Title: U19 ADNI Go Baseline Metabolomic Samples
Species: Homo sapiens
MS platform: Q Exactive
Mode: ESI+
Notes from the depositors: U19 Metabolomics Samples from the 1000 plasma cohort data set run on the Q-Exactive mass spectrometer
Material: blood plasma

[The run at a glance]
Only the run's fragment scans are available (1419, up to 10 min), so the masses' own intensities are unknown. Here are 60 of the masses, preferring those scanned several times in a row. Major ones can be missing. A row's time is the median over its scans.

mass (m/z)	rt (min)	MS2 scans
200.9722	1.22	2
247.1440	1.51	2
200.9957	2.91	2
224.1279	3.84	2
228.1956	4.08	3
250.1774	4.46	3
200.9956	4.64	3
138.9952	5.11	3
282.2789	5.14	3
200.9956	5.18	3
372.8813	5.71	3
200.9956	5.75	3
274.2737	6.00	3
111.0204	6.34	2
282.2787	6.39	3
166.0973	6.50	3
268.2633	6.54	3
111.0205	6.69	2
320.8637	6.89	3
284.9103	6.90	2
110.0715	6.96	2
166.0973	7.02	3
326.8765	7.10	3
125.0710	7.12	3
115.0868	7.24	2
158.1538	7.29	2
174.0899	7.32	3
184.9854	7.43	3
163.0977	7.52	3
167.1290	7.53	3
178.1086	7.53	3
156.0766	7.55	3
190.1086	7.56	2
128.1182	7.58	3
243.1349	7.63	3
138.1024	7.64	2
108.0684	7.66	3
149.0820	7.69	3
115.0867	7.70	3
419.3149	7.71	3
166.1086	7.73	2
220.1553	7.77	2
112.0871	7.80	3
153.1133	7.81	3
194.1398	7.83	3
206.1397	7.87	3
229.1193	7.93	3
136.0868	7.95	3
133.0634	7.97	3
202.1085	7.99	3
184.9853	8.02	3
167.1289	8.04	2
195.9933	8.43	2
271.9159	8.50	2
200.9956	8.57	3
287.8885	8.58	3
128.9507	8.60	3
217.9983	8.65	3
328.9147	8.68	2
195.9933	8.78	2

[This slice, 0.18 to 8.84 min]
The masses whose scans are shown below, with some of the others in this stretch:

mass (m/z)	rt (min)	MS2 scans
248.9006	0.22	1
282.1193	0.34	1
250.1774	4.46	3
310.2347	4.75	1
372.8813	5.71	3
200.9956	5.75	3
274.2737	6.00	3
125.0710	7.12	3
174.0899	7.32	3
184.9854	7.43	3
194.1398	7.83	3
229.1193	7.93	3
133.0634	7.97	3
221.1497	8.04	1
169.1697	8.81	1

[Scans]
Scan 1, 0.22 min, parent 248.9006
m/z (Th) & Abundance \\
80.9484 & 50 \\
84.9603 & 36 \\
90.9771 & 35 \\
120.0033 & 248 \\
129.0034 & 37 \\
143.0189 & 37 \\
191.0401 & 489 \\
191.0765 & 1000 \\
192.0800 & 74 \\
Reads as inorganic or metal-containing ion. This scan alone may not settle the call. (p = 0.77)

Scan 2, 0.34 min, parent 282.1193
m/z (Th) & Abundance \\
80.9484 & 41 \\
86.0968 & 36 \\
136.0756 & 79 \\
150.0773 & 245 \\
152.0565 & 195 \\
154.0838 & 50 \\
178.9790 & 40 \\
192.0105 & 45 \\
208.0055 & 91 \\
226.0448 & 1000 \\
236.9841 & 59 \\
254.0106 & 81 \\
Mass differences fit C5H8O4 to 150.0773. Low-mass fragments fit 150.0773 C6H8N5+, 136.0756 C8H10NO+. No formula scored well. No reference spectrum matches.

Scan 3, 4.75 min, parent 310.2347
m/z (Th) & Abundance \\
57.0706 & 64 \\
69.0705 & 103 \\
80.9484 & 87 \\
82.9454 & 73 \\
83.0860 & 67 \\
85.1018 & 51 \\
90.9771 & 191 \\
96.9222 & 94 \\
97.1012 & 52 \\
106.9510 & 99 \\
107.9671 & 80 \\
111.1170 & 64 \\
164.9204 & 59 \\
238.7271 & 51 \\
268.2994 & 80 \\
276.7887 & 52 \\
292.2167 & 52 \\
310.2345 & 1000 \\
Ion formula C16H33NNaO3+; adduct and structure open. Another ion of the same compound would help confirm this.

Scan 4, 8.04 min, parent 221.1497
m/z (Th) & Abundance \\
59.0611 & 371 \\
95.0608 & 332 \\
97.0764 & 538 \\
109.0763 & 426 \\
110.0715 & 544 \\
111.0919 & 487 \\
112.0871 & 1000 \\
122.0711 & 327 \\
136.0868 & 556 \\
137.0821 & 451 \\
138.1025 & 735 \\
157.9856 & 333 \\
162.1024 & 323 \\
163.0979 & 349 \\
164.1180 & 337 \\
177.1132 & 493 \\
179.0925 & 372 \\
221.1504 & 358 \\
C10H17N6+; most likely C10H16N6 as [M+H]+. No structure assigned. (p = 0.80).
Peaks: m/z 59.0611 C2H7N2+ (C8H10N4 lost) | m/z 95.0608 C5H7N2+ (C5H10N4 lost) | m/z 97.0764 C5H9N2+ (C5H8N4 lost) | m/z 109.0763 C6H9N2+ (C4H8N4 lost) | m/z 110.0715 C5H8N3+ (C5H9N3 lost) | m/z 111.0919 C6H11N2+ (C4H6N4 lost) | m/z 112.0871 C5H10N3+ (C5H7N3 lost) | m/z 122.0711 C6H8N3+ (C4H9N3 lost) | m/z 136.0868 C7H10N3+ (C3H7N3 lost) | m/z 137.0821 C6H9N4+ (C4H8N2 lost) | m/z 138.1025 C7H12N3+ (C3H5N3 lost) | m/z 162.1024 C9H12N3+ (CH5N3 lost) | m/z 163.0979 C8H11N4+ (C2H6N2 lost) | m/z 164.1180 C9H14N3+ (CH3N3 lost) | m/z 221.1504 precursor

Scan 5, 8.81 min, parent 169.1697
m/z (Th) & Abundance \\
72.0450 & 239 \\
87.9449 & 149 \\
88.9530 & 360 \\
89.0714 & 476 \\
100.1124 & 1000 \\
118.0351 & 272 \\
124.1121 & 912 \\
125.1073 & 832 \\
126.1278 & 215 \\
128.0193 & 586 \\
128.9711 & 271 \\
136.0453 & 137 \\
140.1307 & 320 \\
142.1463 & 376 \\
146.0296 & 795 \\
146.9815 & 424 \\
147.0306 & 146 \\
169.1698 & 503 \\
Ion formula probably C10H21N2+. This spectrum alone may not be enough to confirm it.

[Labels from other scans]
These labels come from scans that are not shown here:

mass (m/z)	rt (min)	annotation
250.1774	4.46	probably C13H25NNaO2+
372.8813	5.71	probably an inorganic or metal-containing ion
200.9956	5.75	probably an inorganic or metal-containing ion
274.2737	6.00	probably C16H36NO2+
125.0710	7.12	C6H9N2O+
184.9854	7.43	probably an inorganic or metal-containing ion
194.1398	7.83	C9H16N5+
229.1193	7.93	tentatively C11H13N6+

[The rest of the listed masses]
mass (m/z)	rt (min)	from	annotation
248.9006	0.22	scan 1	probably an inorganic or metal-containing ion
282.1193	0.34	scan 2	unlabelled
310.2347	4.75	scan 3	probably C16H33NNaO3+
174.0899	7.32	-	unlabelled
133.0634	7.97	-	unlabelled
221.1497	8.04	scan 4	probably C10H16N6 [M+H]+
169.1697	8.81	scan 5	tentatively C10H21N2+